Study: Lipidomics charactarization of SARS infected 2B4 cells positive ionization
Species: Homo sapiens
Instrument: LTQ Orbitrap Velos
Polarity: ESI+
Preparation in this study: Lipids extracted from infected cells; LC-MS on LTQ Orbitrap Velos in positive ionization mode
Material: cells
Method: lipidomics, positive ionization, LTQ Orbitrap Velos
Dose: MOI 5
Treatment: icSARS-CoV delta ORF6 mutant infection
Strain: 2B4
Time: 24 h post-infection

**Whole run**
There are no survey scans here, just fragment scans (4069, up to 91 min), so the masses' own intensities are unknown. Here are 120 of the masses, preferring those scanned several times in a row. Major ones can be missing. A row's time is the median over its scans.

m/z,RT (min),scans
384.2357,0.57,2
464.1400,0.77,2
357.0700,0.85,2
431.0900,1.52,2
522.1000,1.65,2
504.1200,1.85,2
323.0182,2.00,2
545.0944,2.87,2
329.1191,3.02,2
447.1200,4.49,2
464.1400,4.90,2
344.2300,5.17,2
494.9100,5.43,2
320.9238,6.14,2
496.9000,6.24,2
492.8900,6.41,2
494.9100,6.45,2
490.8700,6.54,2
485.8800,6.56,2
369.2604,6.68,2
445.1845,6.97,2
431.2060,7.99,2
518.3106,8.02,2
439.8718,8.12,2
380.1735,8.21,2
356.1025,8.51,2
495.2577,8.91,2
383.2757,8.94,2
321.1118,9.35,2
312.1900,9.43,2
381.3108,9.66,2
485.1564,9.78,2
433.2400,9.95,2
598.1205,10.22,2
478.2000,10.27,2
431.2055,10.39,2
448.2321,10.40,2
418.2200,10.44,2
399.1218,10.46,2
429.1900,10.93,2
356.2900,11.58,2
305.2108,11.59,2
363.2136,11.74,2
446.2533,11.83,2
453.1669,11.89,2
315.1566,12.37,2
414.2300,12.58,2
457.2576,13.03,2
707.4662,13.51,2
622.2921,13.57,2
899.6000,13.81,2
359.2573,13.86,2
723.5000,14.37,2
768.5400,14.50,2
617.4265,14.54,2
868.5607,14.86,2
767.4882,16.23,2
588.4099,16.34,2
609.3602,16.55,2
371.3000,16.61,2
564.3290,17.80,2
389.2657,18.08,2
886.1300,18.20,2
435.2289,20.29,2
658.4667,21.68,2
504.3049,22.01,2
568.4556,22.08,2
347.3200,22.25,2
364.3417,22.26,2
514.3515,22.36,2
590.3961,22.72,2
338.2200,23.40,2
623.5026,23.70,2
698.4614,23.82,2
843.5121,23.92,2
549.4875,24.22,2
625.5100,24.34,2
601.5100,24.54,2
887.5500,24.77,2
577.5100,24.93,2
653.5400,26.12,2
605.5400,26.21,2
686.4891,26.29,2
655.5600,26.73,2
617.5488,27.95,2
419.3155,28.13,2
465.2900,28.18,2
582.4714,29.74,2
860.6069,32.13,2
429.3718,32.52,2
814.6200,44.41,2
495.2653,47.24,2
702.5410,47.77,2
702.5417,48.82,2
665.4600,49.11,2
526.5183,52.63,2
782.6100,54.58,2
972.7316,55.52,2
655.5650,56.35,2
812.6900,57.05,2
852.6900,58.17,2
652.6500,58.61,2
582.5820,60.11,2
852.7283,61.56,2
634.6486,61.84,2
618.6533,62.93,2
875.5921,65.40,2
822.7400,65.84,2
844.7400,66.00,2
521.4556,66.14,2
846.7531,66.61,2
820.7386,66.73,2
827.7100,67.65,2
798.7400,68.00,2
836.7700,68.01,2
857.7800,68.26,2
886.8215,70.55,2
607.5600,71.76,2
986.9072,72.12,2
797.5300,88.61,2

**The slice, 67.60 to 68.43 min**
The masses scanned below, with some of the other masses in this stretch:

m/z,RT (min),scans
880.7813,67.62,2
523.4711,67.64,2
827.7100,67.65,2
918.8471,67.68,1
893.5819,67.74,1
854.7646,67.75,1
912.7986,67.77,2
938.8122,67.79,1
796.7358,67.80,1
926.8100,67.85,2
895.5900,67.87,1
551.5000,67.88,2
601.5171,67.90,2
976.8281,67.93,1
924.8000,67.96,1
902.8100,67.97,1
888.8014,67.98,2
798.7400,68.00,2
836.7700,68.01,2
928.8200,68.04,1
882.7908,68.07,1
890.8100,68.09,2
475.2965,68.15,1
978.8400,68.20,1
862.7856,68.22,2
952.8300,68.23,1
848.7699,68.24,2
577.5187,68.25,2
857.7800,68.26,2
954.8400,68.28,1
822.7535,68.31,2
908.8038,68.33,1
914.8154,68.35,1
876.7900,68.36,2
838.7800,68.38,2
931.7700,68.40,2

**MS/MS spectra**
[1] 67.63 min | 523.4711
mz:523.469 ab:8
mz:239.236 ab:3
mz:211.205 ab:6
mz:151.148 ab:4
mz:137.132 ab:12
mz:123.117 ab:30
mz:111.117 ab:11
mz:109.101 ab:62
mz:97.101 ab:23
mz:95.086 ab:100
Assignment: The ion is C33H63O4+. Confidence 0.96. Likely class: Glycerolipids.
Assigned peaks: m/z 523.469 precursor; m/z 211.205 C14H27O+; m/z 151.148 C11H19+; m/z 137.132 C10H17+; m/z 123.117 C9H15+; m/z 111.117 C8H15+; m/z 109.101 C8H13+; m/z 97.101 C7H13+; m/z 95.086 C7H11+

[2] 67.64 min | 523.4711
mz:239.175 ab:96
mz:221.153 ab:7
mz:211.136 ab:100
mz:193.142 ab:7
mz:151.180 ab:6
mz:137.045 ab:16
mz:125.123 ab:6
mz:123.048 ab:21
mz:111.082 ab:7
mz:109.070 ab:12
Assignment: The ion is C33H63O4+. This scan alone may not settle the call. Much of the strong signal is not assigned to this ion.

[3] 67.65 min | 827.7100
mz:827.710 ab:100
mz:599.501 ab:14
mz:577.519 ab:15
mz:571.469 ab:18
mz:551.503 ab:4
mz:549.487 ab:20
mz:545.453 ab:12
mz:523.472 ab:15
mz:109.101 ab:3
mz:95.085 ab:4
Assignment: Likely formula C51H96O6 ([M+Na]+, ion C51H96NaO6+). Confidence 0.98. Likely class: Glycerolipids.
Assigned peaks: m/z 827.710 precursor; m/z 599.501 C37H68NaO4+; m/z 577.519 C37H69O4+; m/z 571.469 C35H64NaO4+; m/z 549.487 C35H65O4+; m/z 545.453 C33H62NaO4+; m/z 523.472 C33H63O4+; m/z 109.101 C8H13+; m/z 95.085 C7H11+

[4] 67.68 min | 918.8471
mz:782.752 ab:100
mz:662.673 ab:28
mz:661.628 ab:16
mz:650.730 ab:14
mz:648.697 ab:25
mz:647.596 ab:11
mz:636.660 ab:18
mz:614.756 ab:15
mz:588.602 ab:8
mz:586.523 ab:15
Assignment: Tentative composition C58H112NO6+.

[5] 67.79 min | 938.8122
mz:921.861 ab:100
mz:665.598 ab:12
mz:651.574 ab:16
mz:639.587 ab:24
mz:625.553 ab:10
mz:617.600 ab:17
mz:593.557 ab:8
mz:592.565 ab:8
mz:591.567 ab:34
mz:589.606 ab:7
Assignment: Tentative composition C60H108NO6+. This scan alone may not settle the call.

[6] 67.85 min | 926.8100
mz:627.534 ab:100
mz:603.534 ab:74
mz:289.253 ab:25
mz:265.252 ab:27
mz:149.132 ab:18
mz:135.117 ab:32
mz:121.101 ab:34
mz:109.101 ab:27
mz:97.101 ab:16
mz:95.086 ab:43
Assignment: Tentative composition C59H108NO6+.
Assigned peaks: m/z 627.534 C41H71O4+; m/z 603.534 C39H71O4+; m/z 289.253 C20H33O+; m/z 265.252 C18H33O+; m/z 149.132 C11H17+; m/z 135.117 C10H15+; m/z 121.101 C9H13+; m/z 109.101 C8H13+; m/z 97.101 C7H13+; m/z 95.086 C7H11+

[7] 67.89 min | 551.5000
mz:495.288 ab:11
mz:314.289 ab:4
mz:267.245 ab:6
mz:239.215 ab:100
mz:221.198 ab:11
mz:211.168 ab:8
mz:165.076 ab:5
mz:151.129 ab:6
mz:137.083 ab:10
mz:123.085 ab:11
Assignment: The ion is C35H67O4+. This scan alone may not settle the call.

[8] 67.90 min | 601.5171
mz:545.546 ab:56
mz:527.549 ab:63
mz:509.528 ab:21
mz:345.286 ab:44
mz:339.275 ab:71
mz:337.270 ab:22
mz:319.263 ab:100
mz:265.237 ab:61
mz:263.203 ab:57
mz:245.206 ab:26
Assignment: Tentative composition C39H69O4+. This scan alone may not settle the call. Much of the strong signal is not assigned to this ion.

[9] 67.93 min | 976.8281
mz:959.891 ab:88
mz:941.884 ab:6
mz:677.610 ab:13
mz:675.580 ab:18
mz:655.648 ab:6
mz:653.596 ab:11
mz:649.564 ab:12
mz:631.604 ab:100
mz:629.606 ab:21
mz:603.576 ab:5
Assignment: Tentative composition C63H110NO6+. This scan alone may not settle the call. Confidence 0.68.
Assigned peaks: m/z 677.610 C46H79NO2+•; m/z 675.580 C42H77NO5+•; m/z 649.564 C40H75NO5+•; m/z 629.606 C39H81O5+

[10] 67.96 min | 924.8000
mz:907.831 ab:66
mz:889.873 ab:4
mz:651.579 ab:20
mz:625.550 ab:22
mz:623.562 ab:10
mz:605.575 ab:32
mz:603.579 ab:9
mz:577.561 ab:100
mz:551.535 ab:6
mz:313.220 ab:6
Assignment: The ion is C59H106NO6+.

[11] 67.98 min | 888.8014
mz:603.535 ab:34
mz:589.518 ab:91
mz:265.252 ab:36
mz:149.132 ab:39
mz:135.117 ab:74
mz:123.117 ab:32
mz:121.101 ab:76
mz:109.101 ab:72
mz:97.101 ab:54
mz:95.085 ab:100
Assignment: [M+NH4]+ of TG 53:3, C56H102O6 (rule-based lipid annotation). Sum composition; the individual chains are not resolved.
Assigned peaks: m/z 603.535 C39H71O4+; m/z 589.518 C38H69O4+; m/z 265.252 C18H33O+; m/z 149.132 C11H17+; m/z 135.117 C10H15+; m/z 123.117 C9H15+; m/z 121.101 C9H13+; m/z 109.101 C8H13+; m/z 97.101 C7H13+; m/z 95.085 C7H11+

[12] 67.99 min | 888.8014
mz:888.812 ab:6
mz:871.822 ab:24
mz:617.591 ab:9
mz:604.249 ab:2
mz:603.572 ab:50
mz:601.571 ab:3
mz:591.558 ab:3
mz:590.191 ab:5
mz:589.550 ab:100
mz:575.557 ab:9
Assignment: Tentative composition C56H106NO6+. This scan alone may not settle the call.

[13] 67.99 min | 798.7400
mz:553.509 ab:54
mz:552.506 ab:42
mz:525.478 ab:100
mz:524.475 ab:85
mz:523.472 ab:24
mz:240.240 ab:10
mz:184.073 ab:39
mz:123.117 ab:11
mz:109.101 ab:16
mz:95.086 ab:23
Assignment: Low-mass fragments fit 123.117 C9H15+, 109.101 C8H13+, 95.086 C7H11+.

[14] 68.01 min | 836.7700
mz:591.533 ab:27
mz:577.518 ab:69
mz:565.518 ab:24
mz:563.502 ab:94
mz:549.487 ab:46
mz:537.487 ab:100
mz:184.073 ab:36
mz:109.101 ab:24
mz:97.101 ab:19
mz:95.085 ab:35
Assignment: [M+NH4]+ of TG 49:1, C52H98O6 (rule-based lipid annotation). Sum composition; the individual chains are not resolved.
Assigned peaks: m/z 591.533 C38H71O4+; m/z 577.518 C37H69O4+; m/z 565.518 C36H69O4+; m/z 563.502 C36H67O4+; m/z 549.487 C35H65O4+; m/z 537.487 C34H65O4+; m/z 109.101 C8H13+; m/z 97.101 C7H13+; m/z 95.085 C7H11+

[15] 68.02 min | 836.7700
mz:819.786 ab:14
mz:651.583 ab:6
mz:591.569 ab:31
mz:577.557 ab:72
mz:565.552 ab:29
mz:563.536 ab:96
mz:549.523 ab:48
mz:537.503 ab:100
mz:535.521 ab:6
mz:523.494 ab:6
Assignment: Tentative composition C52H102NO6+.

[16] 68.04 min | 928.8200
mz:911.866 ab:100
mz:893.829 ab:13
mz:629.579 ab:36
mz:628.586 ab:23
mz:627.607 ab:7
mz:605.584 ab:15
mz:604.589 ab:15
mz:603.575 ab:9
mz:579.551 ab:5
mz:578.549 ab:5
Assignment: Tentative composition C59H108NO6+. The selected precursor is its M+2 isotope peak.

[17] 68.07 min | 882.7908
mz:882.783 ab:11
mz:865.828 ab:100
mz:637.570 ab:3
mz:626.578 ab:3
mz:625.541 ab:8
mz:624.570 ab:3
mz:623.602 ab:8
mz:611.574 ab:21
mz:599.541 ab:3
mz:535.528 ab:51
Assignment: Tentative composition C57H104NO5+. This scan alone may not settle the call. Much of the strong signal is not assigned to this ion.

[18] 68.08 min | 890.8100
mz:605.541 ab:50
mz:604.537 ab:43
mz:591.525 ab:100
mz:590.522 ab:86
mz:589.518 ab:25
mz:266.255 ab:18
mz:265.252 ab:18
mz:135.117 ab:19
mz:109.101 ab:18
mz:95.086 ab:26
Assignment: Tentative composition C56H106NO6+. The selected precursor is its M+2 isotope peak.

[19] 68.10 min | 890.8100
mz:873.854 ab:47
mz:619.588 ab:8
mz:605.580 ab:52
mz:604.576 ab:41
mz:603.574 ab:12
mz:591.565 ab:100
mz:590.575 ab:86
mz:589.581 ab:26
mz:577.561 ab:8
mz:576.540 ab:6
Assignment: Tentative composition C56H106NO6+. The selected precursor is its M+2 isotope peak.

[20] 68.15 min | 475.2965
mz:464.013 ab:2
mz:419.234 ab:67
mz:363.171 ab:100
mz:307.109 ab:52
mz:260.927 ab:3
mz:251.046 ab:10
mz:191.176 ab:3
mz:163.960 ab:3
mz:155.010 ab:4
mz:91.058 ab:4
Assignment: Likely formula C28H43O4P ([M+H]+, ion C28H44O4P+). Confidence 0.98. Likely class: Organic phosphoric acids and derivatives.
Assigned peaks: m/z 419.234 C24H36O4P+ loss of C4H8; m/z 363.171 C20H28O4P+ loss of C8H16; m/z 307.109 C16H20O4P+ loss of C12H24; m/z 251.046 C12H12O4P+
Candidates for C28H43O4P [M+H]+, with the chance of each: bis(2,4-ditert-butylphenyl) hydrogen phosphate, CC(C)(C)c1ccc(OP(=O)(O)Oc2ccc(C(C)(C)C)cc2C(C)(C)C)c(C(C)(C)C)c1, p=35%; not listed, p=65%

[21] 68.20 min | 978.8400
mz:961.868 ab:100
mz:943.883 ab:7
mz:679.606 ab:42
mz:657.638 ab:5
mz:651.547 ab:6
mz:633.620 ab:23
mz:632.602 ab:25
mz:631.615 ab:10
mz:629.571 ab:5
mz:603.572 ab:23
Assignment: Tentative composition C63H110NO6+. The selected precursor is its M+2 isotope peak.

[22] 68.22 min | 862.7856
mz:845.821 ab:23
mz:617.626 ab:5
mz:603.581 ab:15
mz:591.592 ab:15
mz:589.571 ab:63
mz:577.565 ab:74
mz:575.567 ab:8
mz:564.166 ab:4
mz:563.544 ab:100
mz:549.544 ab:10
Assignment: The ion is C54H104NO6+. This scan alone may not settle the call.

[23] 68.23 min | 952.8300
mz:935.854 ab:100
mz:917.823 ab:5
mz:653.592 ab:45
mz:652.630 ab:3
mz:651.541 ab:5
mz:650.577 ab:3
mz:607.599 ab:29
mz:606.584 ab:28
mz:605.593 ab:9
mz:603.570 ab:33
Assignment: Tentative composition C61H110NO6+. This scan alone may not settle the call.

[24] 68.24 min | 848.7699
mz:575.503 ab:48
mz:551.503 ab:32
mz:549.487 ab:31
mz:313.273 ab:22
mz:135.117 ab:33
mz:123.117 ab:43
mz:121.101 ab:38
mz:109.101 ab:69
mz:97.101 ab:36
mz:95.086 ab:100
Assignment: Lipid: TG 50:2 (C53H98O6, [M+NH4]+). Only the total of carbons and double bonds is known.
Assigned peaks: m/z 575.503 C37H67O4+; m/z 551.503 C35H67O4+; m/z 549.487 C35H65O4+; m/z 313.273 C19H37O3+; m/z 135.117 C10H15+; m/z 123.117 C9H15+; m/z 121.101 C9H13+; m/z 109.101 C8H13+; m/z 97.101 C7H13+; m/z 95.086 C7H11+

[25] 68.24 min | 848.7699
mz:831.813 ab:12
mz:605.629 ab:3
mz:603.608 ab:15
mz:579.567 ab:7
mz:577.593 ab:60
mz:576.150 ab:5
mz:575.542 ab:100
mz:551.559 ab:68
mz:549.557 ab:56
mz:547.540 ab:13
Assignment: Tentative composition C53H102NO6+.

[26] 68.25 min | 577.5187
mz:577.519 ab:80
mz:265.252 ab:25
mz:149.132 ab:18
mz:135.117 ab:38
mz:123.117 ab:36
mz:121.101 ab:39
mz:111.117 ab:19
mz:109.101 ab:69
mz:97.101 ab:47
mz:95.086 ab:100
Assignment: The ion is C37H69O4+. Confidence 1.00. Likely class: Glycerolipids.
Assigned peaks: m/z 577.519 precursor; m/z 265.252 C18H33O+; m/z 149.132 C11H17+; m/z 135.117 C10H15+; m/z 123.117 C9H15+; m/z 121.101 C9H13+; m/z 111.117 C8H15+; m/z 109.101 C8H13+; m/z 97.101 C7H13+; m/z 95.086 C7H11+

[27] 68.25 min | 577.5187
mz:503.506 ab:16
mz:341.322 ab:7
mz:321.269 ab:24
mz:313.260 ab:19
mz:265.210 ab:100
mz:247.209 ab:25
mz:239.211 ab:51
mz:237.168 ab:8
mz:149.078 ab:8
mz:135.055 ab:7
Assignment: Tentative composition C37H69O4+. This scan alone may not settle the call. Much of the strong signal is not assigned to this ion.

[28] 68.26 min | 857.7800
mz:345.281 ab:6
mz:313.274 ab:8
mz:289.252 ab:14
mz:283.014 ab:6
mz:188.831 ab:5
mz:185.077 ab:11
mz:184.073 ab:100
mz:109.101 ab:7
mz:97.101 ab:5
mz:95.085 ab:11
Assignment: Low-mass fragments fit 109.101 C8H13+, 95.085 C7H11+.

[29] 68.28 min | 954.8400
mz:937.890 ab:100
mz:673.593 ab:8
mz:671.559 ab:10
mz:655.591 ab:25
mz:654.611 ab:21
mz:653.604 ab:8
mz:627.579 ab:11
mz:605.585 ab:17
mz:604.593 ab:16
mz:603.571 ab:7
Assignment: Tentative composition C61H110NO6+. The selected precursor is its M+2 isotope peak.

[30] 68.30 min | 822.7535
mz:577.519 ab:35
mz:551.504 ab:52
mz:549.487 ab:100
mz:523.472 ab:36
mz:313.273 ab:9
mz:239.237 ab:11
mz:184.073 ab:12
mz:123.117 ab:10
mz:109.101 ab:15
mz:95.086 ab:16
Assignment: Level 3: TG 48:1 | C51H96O6 | [M+NH4]+.
Assigned peaks: m/z 577.519 C37H69O4+; m/z 551.504 C35H67O4+; m/z 549.487 C35H65O4+; m/z 523.472 C33H63O4+; m/z 313.273 C19H37O3+; m/z 239.237 C16H31O+; m/z 123.117 C9H15+; m/z 109.101 C8H13+; m/z 95.086 C7H11+

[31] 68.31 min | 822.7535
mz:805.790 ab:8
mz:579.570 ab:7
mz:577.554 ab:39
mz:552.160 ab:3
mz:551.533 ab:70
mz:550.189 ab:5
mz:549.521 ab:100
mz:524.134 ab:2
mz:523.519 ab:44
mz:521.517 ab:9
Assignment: The ion is C51H100NO6+. This scan alone may not settle the call.

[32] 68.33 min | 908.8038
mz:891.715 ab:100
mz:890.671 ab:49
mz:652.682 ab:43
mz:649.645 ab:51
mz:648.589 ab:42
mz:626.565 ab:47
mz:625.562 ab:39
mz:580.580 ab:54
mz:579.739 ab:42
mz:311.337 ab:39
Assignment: Tentative composition C59H106NO5+. This scan alone may not settle the call.

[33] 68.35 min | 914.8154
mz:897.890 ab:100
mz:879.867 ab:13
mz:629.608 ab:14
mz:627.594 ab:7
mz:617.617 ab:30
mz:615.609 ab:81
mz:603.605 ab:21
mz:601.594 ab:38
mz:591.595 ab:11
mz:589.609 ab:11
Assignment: The ion is C58H108NO6+. Confidence 0.94. Likely class: Glycerolipids.
Assigned peaks: m/z 629.608 C39H81O5+; m/z 615.609 C42H79O2+; m/z 603.605 C41H79O2+; m/z 601.594 C41H77O2+

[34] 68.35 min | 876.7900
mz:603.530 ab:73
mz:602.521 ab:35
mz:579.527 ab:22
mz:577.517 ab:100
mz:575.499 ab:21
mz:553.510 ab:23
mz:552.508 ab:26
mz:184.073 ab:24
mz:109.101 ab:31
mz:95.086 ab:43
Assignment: Tentative composition C55H104NO6+.

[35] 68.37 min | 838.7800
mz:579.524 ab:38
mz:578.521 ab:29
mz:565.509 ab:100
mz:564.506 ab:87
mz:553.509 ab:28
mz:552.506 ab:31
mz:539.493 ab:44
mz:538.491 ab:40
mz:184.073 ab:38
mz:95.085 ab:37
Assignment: Low-mass fragments fit 95.085 C7H11+.

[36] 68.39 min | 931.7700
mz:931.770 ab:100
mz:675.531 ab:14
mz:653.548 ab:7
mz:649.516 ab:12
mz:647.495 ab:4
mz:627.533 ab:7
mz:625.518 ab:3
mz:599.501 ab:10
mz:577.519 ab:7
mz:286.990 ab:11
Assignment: Tentative composition C59H104NaO6+.
Assigned peaks: m/z 931.770 precursor; m/z 675.531 C43H72NaO4+; m/z 577.519 C37H69O4+

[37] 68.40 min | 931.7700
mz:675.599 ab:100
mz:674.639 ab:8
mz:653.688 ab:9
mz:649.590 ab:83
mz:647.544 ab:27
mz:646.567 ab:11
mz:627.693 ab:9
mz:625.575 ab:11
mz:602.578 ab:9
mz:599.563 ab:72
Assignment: Tentative composition C59H104NaO6+. Another ion of the same compound would help confirm this. Confidence 0.80.
Assigned peaks: m/z 625.575 C39H77O5+; m/z 599.563 C37H75O5+

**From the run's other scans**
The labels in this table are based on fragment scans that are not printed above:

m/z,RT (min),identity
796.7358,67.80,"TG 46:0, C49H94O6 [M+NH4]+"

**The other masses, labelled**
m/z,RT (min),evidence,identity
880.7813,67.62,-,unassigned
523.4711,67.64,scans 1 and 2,C33H63O4+
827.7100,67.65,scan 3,probably C51H96O6 [M+Na]+
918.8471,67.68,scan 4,tentatively C58H112NO6+
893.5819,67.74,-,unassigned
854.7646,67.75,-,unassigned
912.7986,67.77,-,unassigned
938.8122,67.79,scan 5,tentatively C60H108NO6+
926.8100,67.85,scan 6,tentatively C59H108NO6+
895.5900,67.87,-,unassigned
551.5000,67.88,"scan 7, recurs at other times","probably C35H67O4+ (perhaps background, or a peak's tail)"
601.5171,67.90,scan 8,tentatively C39H69O4+ (the spectrum may be mixed)
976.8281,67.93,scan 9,tentatively C63H110NO6+
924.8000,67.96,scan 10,probably C59H106NO6+
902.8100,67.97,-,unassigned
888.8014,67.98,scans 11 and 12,"TG 53:3, C56H102O6 [M+NH4]+"
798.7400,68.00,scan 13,unassigned
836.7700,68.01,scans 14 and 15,"TG 49:1, C52H98O6 [M+NH4]+"
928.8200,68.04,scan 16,perhaps an isotope peak of C59H108NO6+
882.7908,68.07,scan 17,tentatively C57H104NO5+ (the spectrum may be mixed)
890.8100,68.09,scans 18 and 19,perhaps an isotope peak of C56H106NO6+
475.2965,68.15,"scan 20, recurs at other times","probably C28H43O4P [M+H]+ (perhaps background, or a peak's tail)"
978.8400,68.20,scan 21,perhaps an isotope peak of C63H110NO6+
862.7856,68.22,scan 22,probably C54H104NO6+
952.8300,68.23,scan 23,tentatively C61H110NO6+
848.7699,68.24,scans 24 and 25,"TG 50:2, C53H98O6 [M+NH4]+"
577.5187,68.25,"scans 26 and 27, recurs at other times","C37H69O4+ (perhaps background, or a peak's tail)"
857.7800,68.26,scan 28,unassigned
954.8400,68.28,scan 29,perhaps an isotope peak of C61H110NO6+
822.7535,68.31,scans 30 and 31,"TG 48:1, C51H96O6 [M+NH4]+"
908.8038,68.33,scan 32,tentatively C59H106NO5+
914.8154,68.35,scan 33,C58H108NO6+
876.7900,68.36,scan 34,perhaps an isotope peak of C55H104NO6+
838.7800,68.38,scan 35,unassigned
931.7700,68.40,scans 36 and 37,tentatively C59H104NaO6+